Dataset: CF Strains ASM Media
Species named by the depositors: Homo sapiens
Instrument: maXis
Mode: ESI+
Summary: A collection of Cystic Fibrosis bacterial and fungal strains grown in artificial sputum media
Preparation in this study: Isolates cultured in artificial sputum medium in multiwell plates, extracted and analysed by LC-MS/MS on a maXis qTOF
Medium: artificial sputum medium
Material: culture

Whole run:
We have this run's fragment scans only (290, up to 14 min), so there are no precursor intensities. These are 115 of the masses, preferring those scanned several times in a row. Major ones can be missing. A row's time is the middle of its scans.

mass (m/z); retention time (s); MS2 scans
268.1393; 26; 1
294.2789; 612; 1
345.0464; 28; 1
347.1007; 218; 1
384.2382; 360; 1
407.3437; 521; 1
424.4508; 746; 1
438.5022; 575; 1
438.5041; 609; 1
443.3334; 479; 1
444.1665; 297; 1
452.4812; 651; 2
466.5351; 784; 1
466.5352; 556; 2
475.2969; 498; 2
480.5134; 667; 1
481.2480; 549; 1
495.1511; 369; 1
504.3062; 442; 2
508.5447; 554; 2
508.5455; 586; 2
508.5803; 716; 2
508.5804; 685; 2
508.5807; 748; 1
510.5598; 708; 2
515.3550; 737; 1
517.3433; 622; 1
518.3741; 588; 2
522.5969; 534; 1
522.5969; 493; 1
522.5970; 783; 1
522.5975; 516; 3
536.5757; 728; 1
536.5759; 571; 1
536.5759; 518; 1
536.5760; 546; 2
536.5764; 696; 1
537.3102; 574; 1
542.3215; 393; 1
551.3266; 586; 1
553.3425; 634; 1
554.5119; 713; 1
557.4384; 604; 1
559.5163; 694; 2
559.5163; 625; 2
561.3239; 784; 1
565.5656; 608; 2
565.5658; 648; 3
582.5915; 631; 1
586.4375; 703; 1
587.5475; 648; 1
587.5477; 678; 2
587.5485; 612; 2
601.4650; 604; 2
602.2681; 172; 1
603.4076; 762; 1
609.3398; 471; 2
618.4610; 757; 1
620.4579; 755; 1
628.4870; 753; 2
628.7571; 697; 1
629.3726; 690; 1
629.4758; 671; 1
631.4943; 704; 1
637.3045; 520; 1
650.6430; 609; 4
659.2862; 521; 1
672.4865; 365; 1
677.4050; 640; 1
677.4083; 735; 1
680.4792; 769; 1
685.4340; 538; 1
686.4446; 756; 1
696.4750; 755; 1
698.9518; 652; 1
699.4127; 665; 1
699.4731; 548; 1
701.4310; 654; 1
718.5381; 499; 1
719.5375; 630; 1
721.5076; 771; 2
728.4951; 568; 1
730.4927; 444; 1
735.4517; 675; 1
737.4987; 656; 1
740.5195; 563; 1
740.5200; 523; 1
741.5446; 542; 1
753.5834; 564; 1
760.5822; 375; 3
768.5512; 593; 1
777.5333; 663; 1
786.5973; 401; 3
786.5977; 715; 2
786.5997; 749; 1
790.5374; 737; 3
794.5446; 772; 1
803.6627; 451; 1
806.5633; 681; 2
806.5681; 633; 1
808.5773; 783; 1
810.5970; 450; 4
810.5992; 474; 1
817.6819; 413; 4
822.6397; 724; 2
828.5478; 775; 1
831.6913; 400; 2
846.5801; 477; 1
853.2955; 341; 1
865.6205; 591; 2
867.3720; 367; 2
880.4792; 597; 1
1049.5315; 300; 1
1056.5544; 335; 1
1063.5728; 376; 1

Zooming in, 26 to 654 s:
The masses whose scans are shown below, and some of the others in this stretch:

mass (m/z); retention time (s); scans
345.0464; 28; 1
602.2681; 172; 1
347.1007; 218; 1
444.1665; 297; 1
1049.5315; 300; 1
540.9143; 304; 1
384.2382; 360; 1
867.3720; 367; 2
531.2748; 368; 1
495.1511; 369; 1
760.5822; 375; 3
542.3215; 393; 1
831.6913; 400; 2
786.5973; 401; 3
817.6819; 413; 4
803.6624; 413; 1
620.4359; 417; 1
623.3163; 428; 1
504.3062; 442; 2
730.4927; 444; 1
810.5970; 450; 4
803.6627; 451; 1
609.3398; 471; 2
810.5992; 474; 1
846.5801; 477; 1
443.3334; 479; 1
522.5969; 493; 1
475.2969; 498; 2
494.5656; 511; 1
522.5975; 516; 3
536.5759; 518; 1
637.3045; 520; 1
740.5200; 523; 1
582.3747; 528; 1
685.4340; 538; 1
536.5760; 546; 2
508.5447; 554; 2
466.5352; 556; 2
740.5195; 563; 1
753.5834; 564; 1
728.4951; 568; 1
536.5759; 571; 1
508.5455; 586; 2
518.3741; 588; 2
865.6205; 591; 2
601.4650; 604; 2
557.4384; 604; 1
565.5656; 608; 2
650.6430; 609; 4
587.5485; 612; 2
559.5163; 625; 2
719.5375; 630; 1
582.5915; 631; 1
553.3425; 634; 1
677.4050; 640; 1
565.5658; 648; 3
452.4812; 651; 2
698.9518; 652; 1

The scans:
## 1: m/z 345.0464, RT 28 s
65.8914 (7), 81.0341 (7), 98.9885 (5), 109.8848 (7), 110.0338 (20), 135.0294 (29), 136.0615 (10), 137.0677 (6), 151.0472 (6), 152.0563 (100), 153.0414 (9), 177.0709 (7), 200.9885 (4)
Fragments with one fitting formula: 110.0338 C4H4N3O+. Candidate ion formulas, none certain: C10H15N2NaO8P+, score 0.18. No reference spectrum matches.

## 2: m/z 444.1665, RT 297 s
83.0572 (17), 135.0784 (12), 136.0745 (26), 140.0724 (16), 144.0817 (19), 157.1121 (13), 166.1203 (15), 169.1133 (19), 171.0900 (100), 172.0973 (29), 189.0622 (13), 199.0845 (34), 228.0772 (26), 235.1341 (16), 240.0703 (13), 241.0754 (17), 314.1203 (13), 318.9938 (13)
[M+H]+ of C24H21N5O4; a weak lead is BRD-K35234321-001-01-9, CC1C(=O)N2c3ccccc3C3(O)CC4C(=O)NC(C)(c5nc6ccccc6c(=O)n54)N1C23 or something close to it. Estimated probability 0.57. Likely class: Diazanaphthalenes.
Candidates for C24H21N5O4 [M+H]+, with the chance of each:
  BRD-K35234321-001-01-9, CC1C(=O)N2c3ccccc3C3(O)CC4C(=O)NC(C)(c5nc6ccccc6c(=O)n54)N1C23: 0.43
  Fumiquinazoline, CC1NC2N(C1=O)c1ccccc1C21CC2C(=O)NC(C)(O1)c1nc3ccccc3c(=O)n12: 0.13
  Cottoquinazoline F, CC1NC2N(C1=O)c1ccccc1C21CC2C(=O)N(C)C(O1)c1nc3ccccc3c(=O)n12: 0.09
  not listed: 0.35
Annotated peaks:
  144.0817 C10H10N+
  172.0973 C8H14NO3+
  189.0622 C5H9N4O4+
  228.0772 C12H10N3O2+
  241.0754 C17H9N2+
  314.1203 C21H16NO2+

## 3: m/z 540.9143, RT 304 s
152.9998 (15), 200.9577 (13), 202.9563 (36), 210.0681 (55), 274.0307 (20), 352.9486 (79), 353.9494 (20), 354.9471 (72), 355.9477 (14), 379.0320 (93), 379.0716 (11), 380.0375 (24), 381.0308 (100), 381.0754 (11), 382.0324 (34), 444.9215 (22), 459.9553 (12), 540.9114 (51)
No confident formula. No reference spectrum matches.

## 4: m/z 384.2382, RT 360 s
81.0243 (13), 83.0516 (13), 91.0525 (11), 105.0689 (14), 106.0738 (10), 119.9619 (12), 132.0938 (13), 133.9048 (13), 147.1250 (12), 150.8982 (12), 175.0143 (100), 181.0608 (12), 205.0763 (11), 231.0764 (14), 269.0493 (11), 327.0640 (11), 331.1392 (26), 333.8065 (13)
Ion formula probably C20H34NO6+. Much of the strong signal is not assigned to this ion.

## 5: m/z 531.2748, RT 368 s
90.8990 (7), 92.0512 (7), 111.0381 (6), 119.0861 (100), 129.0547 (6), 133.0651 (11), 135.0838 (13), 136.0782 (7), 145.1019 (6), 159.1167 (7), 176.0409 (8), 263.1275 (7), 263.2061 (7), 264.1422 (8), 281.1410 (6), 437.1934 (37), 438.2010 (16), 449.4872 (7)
Fragments with one fitting formula: 159.1167 C12H15+, 145.1019 C11H13+, 119.0861 C9H11+. No confident formula. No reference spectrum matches.

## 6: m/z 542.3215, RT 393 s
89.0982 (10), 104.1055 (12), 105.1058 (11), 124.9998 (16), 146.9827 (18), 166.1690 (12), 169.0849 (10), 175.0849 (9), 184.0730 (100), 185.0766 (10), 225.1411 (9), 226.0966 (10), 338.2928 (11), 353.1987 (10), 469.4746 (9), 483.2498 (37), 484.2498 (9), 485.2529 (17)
Ion formula probably C26H50NNaO7P+. Estimated probability 0.50. Likely class: Glycerophospholipids.
Annotated peaks:
  146.9827 C2H5NaO4P+
  483.2498 C23H41NaO7P+ (C3H9N lost)

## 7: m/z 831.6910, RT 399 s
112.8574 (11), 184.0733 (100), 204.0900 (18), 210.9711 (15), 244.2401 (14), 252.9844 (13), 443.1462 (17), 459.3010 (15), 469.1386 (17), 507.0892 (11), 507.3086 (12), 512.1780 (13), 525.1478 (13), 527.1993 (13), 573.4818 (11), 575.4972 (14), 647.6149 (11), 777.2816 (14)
Ion formula probably C47H96N2O7P+. This scan alone may not settle the call.

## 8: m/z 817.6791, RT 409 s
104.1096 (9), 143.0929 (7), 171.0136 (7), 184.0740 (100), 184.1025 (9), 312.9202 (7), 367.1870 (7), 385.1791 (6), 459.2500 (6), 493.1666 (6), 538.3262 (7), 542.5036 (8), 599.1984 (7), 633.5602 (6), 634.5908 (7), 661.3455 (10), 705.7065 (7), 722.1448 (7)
Probably PC O-38:2, C46H90NO7P, as [M+NH4]+. Estimated probability 0.74.
Annotated peaks:
  184.0740 C5H15NO4P+
  633.5602 C37H78O5P+

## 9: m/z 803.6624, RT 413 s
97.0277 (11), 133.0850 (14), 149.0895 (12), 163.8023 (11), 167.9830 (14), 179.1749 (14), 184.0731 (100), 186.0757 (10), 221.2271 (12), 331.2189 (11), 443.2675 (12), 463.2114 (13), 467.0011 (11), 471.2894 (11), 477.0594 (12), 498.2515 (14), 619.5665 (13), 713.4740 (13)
Ion formula probably C45H92N2O7P+. Estimated probability 0.57.
Annotated peaks:
  97.0277 C5H5O2+
  184.0731 C5H15NO4P+
  221.2271 C16H29+

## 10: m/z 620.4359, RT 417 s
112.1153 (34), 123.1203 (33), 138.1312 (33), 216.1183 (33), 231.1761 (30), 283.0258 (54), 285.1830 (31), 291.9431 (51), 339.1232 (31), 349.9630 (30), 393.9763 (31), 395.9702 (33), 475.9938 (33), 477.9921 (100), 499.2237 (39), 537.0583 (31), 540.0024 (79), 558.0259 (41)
Ion formula probably C32H62NO10+. This scan alone may not settle the call. Much of the strong signal is not assigned to this ion.

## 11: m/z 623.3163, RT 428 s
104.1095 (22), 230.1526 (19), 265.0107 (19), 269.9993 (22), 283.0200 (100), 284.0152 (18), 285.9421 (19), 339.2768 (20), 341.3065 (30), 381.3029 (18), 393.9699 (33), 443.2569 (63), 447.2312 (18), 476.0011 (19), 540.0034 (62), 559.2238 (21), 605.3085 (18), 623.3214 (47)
Ion formula C27H53NaO12P+; adduct and structure open. This scan alone may not settle the call.

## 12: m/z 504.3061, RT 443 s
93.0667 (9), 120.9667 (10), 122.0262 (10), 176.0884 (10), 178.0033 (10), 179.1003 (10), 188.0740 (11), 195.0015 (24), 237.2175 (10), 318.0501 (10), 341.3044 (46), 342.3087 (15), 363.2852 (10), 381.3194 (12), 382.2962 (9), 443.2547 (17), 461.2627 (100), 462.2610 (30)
Probably LPE 18:0, C23H48NO7P, as [M+Na]+. Estimated probability 0.81.
Annotated peaks:
  195.0015 C3H9NaO6P+
  237.2175 C14H30NaO+
  341.3044 C21H41O3+
  363.2852 C21H40NaO3+
  443.2547 C21H41NaO6P+ (C2H7NO lost)
  461.2627 C21H43NaO7P+ (C2H5N lost)
  462.2610 C20H42NNaO7P+ (C3H6 lost)

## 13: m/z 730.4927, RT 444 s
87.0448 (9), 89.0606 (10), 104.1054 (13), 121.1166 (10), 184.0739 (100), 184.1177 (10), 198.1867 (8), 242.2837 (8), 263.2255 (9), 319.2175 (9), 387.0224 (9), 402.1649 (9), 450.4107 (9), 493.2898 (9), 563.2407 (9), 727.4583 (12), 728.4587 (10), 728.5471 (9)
Fragments with one fitting formula: 89.0606 C4H9O2+, 87.0448 C4H7O2+. No confident formula. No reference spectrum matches.

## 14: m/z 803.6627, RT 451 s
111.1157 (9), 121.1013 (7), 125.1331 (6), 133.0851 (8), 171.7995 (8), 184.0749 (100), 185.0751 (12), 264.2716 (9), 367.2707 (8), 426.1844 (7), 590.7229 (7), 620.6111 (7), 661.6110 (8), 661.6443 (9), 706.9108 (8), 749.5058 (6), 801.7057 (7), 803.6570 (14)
Probably SM 40:0;O4, C45H93N2O8P, as [M+H-H2O]+. Estimated probability 0.74.
Annotated peaks:
  111.1157 C8H15+
  121.1013 C9H13+
  125.1331 C9H17+
  620.6111 C44H78N+
  803.6570 precursor

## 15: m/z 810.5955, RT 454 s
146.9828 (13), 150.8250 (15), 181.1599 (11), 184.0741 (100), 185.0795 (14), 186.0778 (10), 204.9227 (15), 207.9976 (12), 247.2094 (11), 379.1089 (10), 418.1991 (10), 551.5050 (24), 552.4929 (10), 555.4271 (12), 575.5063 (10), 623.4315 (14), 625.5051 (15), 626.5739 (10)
Tentatively the lipid PC 38:4 (C46H84NO8P, [M+H]+). Estimated probability 0.64.
Annotated peaks:
  146.9828 C4H4O4P+
  181.1599 C12H21O+
  184.0741 C5H15NO4P+
  551.5050 C35H67O4+
  575.5063 C37H67O4+

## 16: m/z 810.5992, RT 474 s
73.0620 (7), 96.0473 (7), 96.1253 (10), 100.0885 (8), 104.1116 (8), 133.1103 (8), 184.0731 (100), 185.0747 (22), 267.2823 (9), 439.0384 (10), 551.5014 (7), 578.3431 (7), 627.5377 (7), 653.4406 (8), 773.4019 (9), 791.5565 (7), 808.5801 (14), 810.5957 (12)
C46H85NO8P+; most likely C46H84NO8P as [M+H]+. No structure assigned. Estimated probability 0.79. Likely class: Glycerophospholipids.
Annotated peaks:
  184.0731 C5H15NO4P+
  551.5014 C35H67O4+
  627.5377 C41H71O4+
  810.5957 precursor

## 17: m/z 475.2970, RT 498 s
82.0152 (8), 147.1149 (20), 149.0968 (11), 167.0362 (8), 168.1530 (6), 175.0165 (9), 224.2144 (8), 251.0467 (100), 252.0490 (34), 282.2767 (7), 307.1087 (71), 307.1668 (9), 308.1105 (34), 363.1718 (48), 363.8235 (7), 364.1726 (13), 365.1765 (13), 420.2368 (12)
Ion formula probably C28H44O4P+. Estimated probability 0.81. Likely class: Organic phosphoric acids and derivatives.
Candidates for C28H43O4P [M+H]+, with the chance of each:
  CC(C)(C)CC(C)(C)c1ccc(OP(=O)(O)Oc2ccc(C(C)(C)CC(C)(C)C)cc2)cc1: 0.26
  bis(4-tert-butylphenyl) 2-ethylhexyl phosphate, CCCCC(CC)COP(=O)(Oc1ccc(C(C)(C)C)cc1)Oc1ccc(C(C)(C)C)cc1: 0.07
  bis(2,4-ditert-butylphenyl) hydrogen phosphate, CC(C)(C)c1ccc(OP(=O)(O)Oc2ccc(C(C)(C)C)cc2C(C)(C)C)c(C(C)(C)C)c1: 0.05
  bis(4-octylphenyl) hydrogen phosphate, CCCCCCCCc1ccc(OP(=O)(O)Oc2ccc(CCCCCCCC)cc2)cc1: 0.05
  not listed: 0.57
Annotated peaks:
  149.0968 C10H13O+
  251.0467 C12H12O4P+
  307.1087 C16H20O4P+
  363.1718 C20H28O4P+

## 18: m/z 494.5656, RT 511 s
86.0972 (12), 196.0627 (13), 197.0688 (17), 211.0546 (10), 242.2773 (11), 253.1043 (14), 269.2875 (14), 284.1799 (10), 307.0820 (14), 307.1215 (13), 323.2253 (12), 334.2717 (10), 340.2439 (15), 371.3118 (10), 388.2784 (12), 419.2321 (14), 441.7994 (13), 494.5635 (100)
Ion formula probably C34H72N+. This scan alone may not settle the call. Much of the strong signal is not assigned to this ion.

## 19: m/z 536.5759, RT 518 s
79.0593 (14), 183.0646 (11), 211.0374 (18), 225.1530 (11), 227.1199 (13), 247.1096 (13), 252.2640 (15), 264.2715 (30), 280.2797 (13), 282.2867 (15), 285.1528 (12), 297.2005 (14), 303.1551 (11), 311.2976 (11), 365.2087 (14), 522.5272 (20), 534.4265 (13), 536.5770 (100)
Ion formula probably C36H74NO+. Much of the strong signal is not assigned to this ion.

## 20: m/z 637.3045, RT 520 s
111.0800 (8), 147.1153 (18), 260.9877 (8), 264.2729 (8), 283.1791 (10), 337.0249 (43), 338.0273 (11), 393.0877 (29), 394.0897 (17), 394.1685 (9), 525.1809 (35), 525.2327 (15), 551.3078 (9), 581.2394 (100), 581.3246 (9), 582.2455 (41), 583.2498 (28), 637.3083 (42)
Ion formula probably C33H51O8P2+. Estimated probability 0.58.
Candidates for C33H50O8P2 [M+H]+, with the chance of each:
  CC(C)(C)c1ccc(OP2(=O)OCC3(CO2)COP(=O)(Oc2ccc(C(C)(C)C)cc2C(C)(C)C)OC3)c(C(C)(C)C)c1: 0.47
  not listed: 0.53
Annotated peaks:
  111.0800 C7H11O+
  260.9877 C12H7O3P2+
  393.0877 C15H23O8P2+
  525.1809 C25H35O8P2+
  525.2327 C30H39O4P2+
  551.3078 C30H49O5P2+ (C3H2O3 lost)
  581.2394 C29H43O8P2+ (C4H8 lost)
  637.3083 precursor

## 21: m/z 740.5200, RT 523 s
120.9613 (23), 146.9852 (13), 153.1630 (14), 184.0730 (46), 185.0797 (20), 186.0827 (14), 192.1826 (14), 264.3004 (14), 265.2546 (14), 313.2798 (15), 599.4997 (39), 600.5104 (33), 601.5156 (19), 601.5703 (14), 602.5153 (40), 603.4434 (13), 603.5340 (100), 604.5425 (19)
Ion formula probably C41H75NO8P+. Estimated probability 0.73. Likely class: Glycerophospholipids.
Annotated peaks:
  146.9852 C4H4O4P+
  153.1630 C11H21+
  184.0730 C5H15NO4P+
  185.0797 C9H13O4+
  265.2546 C18H33O+
  599.4997 C39H67O4+
  600.5104 C35H71NO4P+
  602.5153 C38H68NO4+
  603.5340 C39H71O4+

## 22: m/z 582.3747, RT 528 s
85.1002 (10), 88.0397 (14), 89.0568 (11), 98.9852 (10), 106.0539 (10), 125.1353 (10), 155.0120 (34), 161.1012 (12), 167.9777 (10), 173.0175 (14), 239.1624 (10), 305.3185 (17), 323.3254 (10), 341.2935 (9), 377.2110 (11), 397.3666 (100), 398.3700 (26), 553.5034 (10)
Tentatively the lipid LPS 22:0 (C28H56NO9P, [M+H]+). Estimated probability 0.65.
Annotated peaks:
  85.1002 C6H13+
  88.0397 C3H6NO2+
  98.9852 H4O4P+
  239.1624 C14H23O3+
  305.3185 C22H41+
  377.2110 C18H34O6P+
  397.3666 C25H49O3+

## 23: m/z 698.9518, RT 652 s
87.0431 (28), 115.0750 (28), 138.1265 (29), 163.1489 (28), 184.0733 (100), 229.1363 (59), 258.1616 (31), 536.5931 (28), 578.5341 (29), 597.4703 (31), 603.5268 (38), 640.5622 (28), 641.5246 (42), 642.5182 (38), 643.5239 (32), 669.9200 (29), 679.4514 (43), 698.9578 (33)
Fragments with one fitting formula: 163.1489 C12H19+, 87.0431 C4H7O2+. No confident formula. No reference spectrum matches.

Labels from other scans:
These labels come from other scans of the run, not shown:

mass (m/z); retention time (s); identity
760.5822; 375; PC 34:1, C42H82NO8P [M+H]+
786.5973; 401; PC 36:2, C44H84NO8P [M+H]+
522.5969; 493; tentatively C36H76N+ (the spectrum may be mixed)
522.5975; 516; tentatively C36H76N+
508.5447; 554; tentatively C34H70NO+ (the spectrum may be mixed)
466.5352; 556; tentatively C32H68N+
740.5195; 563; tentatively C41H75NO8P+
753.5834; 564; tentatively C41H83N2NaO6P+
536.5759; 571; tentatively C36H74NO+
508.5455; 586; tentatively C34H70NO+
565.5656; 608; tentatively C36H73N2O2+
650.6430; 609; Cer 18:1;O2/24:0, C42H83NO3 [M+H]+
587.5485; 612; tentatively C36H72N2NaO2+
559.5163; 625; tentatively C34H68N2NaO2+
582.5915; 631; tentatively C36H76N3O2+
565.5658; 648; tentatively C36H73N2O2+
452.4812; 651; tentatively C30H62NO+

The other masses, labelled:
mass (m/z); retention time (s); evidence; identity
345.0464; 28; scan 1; unknown
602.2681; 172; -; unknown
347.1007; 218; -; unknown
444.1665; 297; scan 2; tentatively BRD-K35234321-001-01-9 or an isomer, C24H21N5O4 [M+H]+
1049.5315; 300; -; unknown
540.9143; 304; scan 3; unknown
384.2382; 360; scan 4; tentatively C20H34NO6+ (the spectrum may be mixed)
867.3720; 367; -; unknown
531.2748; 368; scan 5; unknown
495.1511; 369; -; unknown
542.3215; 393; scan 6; tentatively C26H50NNaO7P+
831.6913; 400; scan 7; tentatively C47H96N2O7P+
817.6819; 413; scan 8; likely PC O-38:2, C46H90NO7P [M+NH4]+
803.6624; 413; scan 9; tentatively C45H92N2O7P+
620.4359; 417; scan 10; tentatively C32H62NO10+ (the spectrum may be mixed)
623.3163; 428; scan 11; probably C27H53NaO12P+
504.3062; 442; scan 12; likely LPE 18:0, C23H48NO7P [M+Na]+
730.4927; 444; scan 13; unknown
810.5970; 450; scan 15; tentatively PC 38:4, C46H84NO8P [M+H]+
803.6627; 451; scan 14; likely SM 40:0;O4, C45H93N2O8P [M+H-H2O]+
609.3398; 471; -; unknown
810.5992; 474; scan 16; probably C46H84NO8P [M+H]+
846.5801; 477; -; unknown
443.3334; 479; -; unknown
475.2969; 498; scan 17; tentatively C28H44O4P+
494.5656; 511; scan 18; tentatively C34H72N+ (the spectrum may be mixed)
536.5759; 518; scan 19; tentatively C36H74NO+ (the spectrum may be mixed)
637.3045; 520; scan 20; tentatively C33H51O8P2+
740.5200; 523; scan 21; tentatively C41H75NO8P+
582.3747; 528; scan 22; tentatively LPS 22:0, C28H56NO9P [M+H]+
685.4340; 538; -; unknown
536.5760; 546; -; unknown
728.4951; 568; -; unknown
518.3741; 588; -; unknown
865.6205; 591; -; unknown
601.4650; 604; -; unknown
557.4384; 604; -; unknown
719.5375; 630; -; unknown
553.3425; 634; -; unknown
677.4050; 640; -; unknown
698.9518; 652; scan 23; unknown